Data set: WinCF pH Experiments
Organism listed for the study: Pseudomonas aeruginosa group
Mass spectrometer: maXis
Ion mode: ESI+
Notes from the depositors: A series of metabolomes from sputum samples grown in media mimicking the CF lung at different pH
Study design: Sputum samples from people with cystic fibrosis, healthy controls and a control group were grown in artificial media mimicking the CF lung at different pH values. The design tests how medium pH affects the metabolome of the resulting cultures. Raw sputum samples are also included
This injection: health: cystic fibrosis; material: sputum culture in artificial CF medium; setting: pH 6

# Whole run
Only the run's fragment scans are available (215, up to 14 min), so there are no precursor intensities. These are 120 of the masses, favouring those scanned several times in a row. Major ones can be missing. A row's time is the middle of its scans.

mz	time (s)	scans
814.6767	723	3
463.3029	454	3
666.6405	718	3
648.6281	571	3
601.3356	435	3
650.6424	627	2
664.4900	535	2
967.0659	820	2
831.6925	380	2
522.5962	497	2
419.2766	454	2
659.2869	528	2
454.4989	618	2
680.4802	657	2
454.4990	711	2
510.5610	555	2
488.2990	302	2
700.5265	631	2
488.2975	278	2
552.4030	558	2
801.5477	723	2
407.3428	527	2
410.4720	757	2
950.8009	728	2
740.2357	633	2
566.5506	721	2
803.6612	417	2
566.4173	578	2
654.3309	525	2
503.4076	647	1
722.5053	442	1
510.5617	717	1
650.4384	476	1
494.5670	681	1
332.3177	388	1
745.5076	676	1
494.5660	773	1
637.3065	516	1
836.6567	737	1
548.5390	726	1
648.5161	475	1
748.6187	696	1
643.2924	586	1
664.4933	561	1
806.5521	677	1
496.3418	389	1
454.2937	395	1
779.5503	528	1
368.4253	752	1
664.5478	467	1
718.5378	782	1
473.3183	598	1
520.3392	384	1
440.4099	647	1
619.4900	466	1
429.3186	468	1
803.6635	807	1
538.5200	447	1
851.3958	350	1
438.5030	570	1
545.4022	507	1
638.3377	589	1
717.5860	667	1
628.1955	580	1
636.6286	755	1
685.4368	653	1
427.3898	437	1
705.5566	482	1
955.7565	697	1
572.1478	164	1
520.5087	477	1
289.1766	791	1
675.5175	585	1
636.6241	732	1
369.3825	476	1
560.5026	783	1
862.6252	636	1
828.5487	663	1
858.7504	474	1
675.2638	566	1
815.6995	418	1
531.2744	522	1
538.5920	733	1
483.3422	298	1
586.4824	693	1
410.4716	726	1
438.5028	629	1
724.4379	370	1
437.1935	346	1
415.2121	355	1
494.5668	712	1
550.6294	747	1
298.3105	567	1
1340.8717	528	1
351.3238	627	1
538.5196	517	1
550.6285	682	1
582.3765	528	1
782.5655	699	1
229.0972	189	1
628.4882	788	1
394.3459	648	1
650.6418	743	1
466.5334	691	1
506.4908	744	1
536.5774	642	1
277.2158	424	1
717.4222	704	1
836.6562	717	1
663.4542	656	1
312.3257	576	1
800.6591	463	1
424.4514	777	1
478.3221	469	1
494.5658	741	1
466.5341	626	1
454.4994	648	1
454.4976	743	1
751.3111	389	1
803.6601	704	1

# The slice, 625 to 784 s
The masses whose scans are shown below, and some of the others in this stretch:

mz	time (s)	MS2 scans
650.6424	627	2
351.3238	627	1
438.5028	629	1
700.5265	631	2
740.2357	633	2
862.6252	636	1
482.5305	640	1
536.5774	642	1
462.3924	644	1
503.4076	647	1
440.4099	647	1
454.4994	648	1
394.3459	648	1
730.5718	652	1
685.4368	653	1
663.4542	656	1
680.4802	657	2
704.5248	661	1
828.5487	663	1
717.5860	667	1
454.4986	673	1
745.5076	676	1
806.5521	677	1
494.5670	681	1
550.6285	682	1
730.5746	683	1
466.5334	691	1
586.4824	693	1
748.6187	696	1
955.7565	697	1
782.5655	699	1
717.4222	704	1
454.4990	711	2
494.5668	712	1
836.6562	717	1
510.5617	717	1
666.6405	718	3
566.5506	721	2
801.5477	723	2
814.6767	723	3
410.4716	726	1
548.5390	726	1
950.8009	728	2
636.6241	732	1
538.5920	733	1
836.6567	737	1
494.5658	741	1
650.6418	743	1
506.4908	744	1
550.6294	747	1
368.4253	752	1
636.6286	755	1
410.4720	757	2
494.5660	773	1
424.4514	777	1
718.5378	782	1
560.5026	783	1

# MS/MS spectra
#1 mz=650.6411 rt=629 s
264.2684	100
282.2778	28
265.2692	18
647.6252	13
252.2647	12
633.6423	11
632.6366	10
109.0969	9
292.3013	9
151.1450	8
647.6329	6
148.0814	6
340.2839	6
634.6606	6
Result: The fragments point to ceramide: Cer 18:1;O2/24:0, C42H83NO3, [M+H]+. Double-bond positions are not determined.
Peaks: 264.2684 C18H34N+; 282.2778 C18H36NO+; 292.3013 C20H38N+; 340.2839 C20H38NO3+; 632.6366 C42H82NO2+ (H2O lost)

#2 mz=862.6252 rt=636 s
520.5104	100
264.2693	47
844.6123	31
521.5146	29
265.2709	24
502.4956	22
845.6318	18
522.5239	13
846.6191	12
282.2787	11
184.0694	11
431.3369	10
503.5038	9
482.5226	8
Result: Probably Hex2Cer 34:1;O2, C46H87NO13, as [M+H]+. Confidence 0.85.
Peaks: 264.2693 C18H34N+; 282.2787 C18H36NO+; 431.3369 C24H47O6+; 502.4956 C34H64NO+; 520.5104 C34H66NO2+; 522.5239 C34H68NO2+; 844.6123 C46H86NO12+ (H2O lost)

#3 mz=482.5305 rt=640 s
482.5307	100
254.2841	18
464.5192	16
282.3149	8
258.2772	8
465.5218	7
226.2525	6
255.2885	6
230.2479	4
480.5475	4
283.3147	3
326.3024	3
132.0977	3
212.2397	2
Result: Ion C32H68NO+, likely [M+H]+ of C32H67NO; structure open. Confidence 0.80.
Peaks: 226.2525 C15H32N+; 230.2479 C14H32NO+; 254.2841 C17H36N+; 258.2772 C16H36NO+; 282.3149 C19H40N+; 464.5192 C32H66N+ (H2O lost); 482.5307 C32H68NO+ (precursor)
Structure candidates for C32H67NO [M+H]+, most likely first: N-hexadecylhexadecan-1-amine oxide, CCCCCCCCCCCCCCCC[NH+]([O-])CCCCCCCCCCCCCCCC (0.26); CCCCCCCCCCCCCCCCCC[NH+]([O-])CCCCCCCCCCCCCC (in silico) (0.05); something else (0.69)

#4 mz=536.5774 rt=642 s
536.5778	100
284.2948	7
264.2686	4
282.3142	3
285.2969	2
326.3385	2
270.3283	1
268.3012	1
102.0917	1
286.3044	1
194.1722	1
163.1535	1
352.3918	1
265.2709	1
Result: Best ion formula, uncertain: C36H74NO+.

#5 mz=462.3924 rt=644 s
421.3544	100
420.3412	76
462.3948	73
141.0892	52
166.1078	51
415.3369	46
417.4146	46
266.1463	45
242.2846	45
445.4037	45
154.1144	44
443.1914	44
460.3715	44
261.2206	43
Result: Best ion formula, uncertain: C27H53NNaO3+. This ion alone may not settle the call.

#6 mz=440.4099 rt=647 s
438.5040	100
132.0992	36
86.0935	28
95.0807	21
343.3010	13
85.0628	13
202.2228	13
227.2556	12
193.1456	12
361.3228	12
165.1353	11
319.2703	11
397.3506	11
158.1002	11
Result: Best ion formula, uncertain: C27H54NO3+. Much of the strong signal is not assigned to this ion.

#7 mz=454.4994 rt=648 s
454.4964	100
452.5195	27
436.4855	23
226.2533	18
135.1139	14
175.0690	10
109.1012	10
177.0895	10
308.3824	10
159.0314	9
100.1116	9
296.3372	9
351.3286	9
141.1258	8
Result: Ion formula C30H64NO+; adduct and structure open. This scan alone may not settle the call.

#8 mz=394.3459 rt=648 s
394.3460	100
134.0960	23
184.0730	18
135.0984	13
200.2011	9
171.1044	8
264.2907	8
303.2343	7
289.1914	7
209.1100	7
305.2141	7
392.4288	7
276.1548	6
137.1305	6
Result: By mass alone: 134.0960 C9H12N+. No confident formula. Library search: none.

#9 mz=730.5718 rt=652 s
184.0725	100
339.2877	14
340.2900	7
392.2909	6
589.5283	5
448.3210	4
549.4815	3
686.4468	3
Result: Best ion formula, uncertain: C41H81NO7P+. This scan alone may not settle the call. Confidence 0.85.
Peaks: 339.2877 C21H39O3+; 392.2909 C20H43NO4P+; 448.3210 C23H47NO5P+; 589.5283 C35H74O4P+

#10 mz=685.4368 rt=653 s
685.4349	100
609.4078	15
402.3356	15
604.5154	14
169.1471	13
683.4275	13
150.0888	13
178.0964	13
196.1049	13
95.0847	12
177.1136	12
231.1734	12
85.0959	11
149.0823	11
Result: Ion formula C42H63NaO4P+; adduct and structure open. This ion alone may not settle the call.

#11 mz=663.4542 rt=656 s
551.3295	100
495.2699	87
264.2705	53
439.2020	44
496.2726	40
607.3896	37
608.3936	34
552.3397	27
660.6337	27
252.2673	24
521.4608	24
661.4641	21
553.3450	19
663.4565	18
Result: Ion formula C42H64O4P+; adduct and structure open. This scan alone may not settle the call.

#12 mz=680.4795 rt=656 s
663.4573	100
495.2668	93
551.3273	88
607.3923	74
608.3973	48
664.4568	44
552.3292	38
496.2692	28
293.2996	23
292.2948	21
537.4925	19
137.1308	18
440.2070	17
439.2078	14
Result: [M+NH4]+ of C42H63O4P, probably Tris(2,4-di-tert-butylphenyl)phosphate, CC(C)(C)c1ccc(OP(=O)(Oc2ccc(C(C)(C)C)cc2C(C)(C)C)Oc2ccc(C(C)(C)C)cc2C(C)(C)C)c(C(C)(C)C)c1. Confidence 0.78. Class: Organic phosphoric acids and derivatives.
Peaks: 495.2668 C30H40O4P+; 537.4925 C37H63NO+•; 551.3273 C34H48O4P+; 607.3923 C38H56O4P+ (C4H11N lost); 608.3973 C38H57O4P+•; 663.4573 C42H64O4P+ (NH3 lost); 664.4568 C42H65O4P+•
Structure candidates for C42H63O4P [M+NH4]+, most likely first: Tris(2,4-di-tert-butylphenyl)phosphate, CC(C)(C)c1ccc(OP(=O)(Oc2ccc(C(C)(C)C)cc2C(C)(C)C)Oc2ccc(C(C)(C)C)cc2C(C)(C)C)c(C(C)(C)C)c1 (0.78); something else (0.22)

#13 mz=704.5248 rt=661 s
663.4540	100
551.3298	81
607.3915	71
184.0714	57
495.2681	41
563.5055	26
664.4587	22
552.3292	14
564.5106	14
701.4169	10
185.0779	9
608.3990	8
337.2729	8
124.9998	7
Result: Best ion formula, uncertain: C38H75NO8P+. Much of the strong signal is not assigned to this ion.

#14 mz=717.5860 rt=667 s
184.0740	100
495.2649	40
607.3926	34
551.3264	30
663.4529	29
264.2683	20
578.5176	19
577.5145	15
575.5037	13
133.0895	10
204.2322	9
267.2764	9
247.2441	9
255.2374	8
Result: Ion formula C40H82N2O6P+; adduct and structure open. This scan alone may not settle the call.

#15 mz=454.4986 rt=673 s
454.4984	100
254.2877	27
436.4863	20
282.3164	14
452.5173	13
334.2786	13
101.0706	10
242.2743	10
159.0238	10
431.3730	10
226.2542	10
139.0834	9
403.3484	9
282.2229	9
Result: Best ion formula, uncertain: C30H64NO+.

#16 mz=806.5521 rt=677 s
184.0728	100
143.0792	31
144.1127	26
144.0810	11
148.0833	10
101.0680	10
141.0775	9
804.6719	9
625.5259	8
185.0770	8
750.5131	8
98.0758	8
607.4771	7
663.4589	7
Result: Best ion formula, uncertain: C42H81NO11P+. Confidence 0.54.
Peaks: 663.4589 C35H68O9P+

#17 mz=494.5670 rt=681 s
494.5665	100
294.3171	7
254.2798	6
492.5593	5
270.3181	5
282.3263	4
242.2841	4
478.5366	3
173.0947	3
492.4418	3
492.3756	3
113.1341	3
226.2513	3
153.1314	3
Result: Best ion formula, uncertain: C34H72N+.

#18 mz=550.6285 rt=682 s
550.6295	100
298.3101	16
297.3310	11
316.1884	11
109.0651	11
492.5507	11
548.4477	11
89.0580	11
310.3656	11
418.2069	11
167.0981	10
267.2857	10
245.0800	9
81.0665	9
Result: Best ion formula, uncertain: C38H80N+.

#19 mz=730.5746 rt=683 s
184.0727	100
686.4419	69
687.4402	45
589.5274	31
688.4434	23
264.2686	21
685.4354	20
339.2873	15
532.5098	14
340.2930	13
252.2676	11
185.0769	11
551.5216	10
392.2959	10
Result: Best ion formula, uncertain: C41H81NO7P+.

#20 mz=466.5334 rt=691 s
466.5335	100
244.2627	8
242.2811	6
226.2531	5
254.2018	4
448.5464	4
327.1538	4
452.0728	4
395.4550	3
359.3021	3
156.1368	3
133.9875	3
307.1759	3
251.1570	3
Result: Best ion formula, uncertain: C32H68N+. This scan alone may not settle the call.

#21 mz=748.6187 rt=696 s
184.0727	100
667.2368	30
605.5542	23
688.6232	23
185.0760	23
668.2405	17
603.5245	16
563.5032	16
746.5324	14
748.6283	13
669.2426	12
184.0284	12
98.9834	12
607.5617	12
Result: Lipid: PC O-34:0 (C42H86NO7P, [M+H]+).
Peaks: 98.9834 H4O4P+; 184.0284 C8H9O3P+•; 607.5617 C39H75O4+; 748.6283 C42H87NO7P+ (precursor)

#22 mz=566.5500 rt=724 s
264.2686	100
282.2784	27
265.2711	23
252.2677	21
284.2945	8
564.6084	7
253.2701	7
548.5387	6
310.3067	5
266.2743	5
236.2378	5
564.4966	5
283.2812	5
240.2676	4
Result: Lipid: Cer 18:1;O2/18:0 (C36H71NO3, [M+H]+). Double-bond positions are not determined.
Peaks: 236.2378 C16H30N+; 240.2676 C16H34N+; 252.2677 C17H34N+; 264.2686 C18H34N+; 282.2784 C18H36NO+; 284.2945 C18H38NO+; 548.5387 C36H70NO2+ (H2O lost)

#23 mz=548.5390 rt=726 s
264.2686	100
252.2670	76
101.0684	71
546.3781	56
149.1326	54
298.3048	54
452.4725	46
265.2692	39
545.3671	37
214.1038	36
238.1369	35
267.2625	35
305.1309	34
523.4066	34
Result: Cer 18:1;O2/18:0, C36H71NO3, [M+H-H2O]+; ceramide by its class-specific fragments. Double-bond positions are not determined.
Peaks: 149.1326 C11H17+; 252.2670 C17H34N+; 264.2686 C18H34N+

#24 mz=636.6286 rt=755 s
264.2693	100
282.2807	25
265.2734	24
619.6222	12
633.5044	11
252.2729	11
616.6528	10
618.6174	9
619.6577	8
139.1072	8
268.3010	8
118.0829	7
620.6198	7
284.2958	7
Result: ceramide; Cer 18:1;O2/23:0; C41H81NO3; [M+H]+. Double-bond positions are not determined.
Peaks: 264.2693 C18H34N+; 268.3010 C18H38N+; 282.2807 C18H36NO+; 284.2958 C18H38NO+; 618.6174 C41H80NO2+ (H2O lost)

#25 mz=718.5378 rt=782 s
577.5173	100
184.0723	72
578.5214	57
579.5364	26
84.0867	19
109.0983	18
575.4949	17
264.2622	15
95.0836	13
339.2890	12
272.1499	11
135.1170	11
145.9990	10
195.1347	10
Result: Ion formula C39H77NO8P+; adduct and structure open. Confidence 1.00. Class: Glycerophospholipids.
Peaks: 135.1170 C10H15+; 145.9990 C4H5NO3P+; 272.1499 C13H22NO5+; 339.2890 C21H39O3+; 577.5173 C37H69O4+; 579.5364 C37H71O4+

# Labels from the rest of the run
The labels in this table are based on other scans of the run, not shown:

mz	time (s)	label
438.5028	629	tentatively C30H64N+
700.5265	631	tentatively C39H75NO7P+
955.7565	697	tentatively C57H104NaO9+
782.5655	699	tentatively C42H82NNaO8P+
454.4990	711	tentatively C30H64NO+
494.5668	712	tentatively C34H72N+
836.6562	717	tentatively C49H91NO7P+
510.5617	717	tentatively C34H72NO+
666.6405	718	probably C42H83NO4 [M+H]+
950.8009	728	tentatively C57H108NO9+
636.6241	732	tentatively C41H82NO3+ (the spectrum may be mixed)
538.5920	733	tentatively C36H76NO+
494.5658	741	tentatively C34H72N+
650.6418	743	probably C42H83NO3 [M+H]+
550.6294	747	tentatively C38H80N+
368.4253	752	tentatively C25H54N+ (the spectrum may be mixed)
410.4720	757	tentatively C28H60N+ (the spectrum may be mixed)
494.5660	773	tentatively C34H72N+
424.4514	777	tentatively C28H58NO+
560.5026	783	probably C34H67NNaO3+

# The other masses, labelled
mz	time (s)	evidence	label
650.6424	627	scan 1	Cer 18:1;O2/24:0, C42H83NO3 [M+H]+
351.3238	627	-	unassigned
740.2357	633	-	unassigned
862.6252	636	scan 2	likely Hex2Cer 34:1;O2, C46H87NO13 [M+H]+
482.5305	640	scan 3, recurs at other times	probably C32H67NO [M+H]+ (perhaps background, or a peak's tail)
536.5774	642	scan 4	tentatively C36H74NO+
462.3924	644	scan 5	tentatively C27H53NNaO3+
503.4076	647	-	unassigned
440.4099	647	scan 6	tentatively C27H54NO3+ (the spectrum may be mixed)
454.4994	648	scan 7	probably C30H64NO+
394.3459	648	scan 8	unassigned
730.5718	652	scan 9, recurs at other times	tentatively C41H81NO7P+ (perhaps background, or a peak's tail)
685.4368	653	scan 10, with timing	probably [M+Na]+ of the molecule that gives 680.4802 (likely Tris(2,4-di-tert-butylphenyl)phosphate), usually a lab contaminant
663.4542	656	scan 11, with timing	probably [M+H]+ of the molecule that gives 680.4802 (likely Tris(2,4-di-tert-butylphenyl)phosphate), usually a lab contaminant
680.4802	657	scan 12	likely Tris(2,4-di-tert-butylphenyl)phosphate, C42H63O4P [M+NH4]+, usually a lab contaminant
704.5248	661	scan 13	tentatively C38H75NO8P+ (the spectrum may be mixed)
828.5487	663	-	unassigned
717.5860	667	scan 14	probably C40H82N2O6P+
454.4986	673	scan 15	tentatively C30H64NO+
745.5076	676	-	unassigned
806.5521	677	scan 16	tentatively C42H81NO11P+
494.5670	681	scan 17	tentatively C34H72N+
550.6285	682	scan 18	tentatively C38H80N+
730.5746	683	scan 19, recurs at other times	tentatively C41H81NO7P+ (perhaps background, or a peak's tail)
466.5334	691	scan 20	tentatively C32H68N+
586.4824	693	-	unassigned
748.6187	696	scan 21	PC O-34:0, C42H86NO7P [M+H]+
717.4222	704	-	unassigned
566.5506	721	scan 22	Cer 18:1;O2/18:0, C36H71NO3 [M+H]+
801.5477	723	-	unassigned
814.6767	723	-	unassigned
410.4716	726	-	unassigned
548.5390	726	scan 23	Cer 18:1;O2/18:0, C36H71NO3 [M+H-H2O]+
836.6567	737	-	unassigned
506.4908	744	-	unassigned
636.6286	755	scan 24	Cer 18:1;O2/23:0, C41H81NO3 [M+H]+
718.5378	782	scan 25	C39H77NO8P+

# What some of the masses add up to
- At 657 s, 3 masses probably come from one molecule, likely Tris(2,4-di-tert-butylphenyl)phosphate (C42H63O4P), usually a lab contaminant: 680.4802 [M+NH4]+, 663.4542 [M+H]+ and 685.4368 [M+Na]+.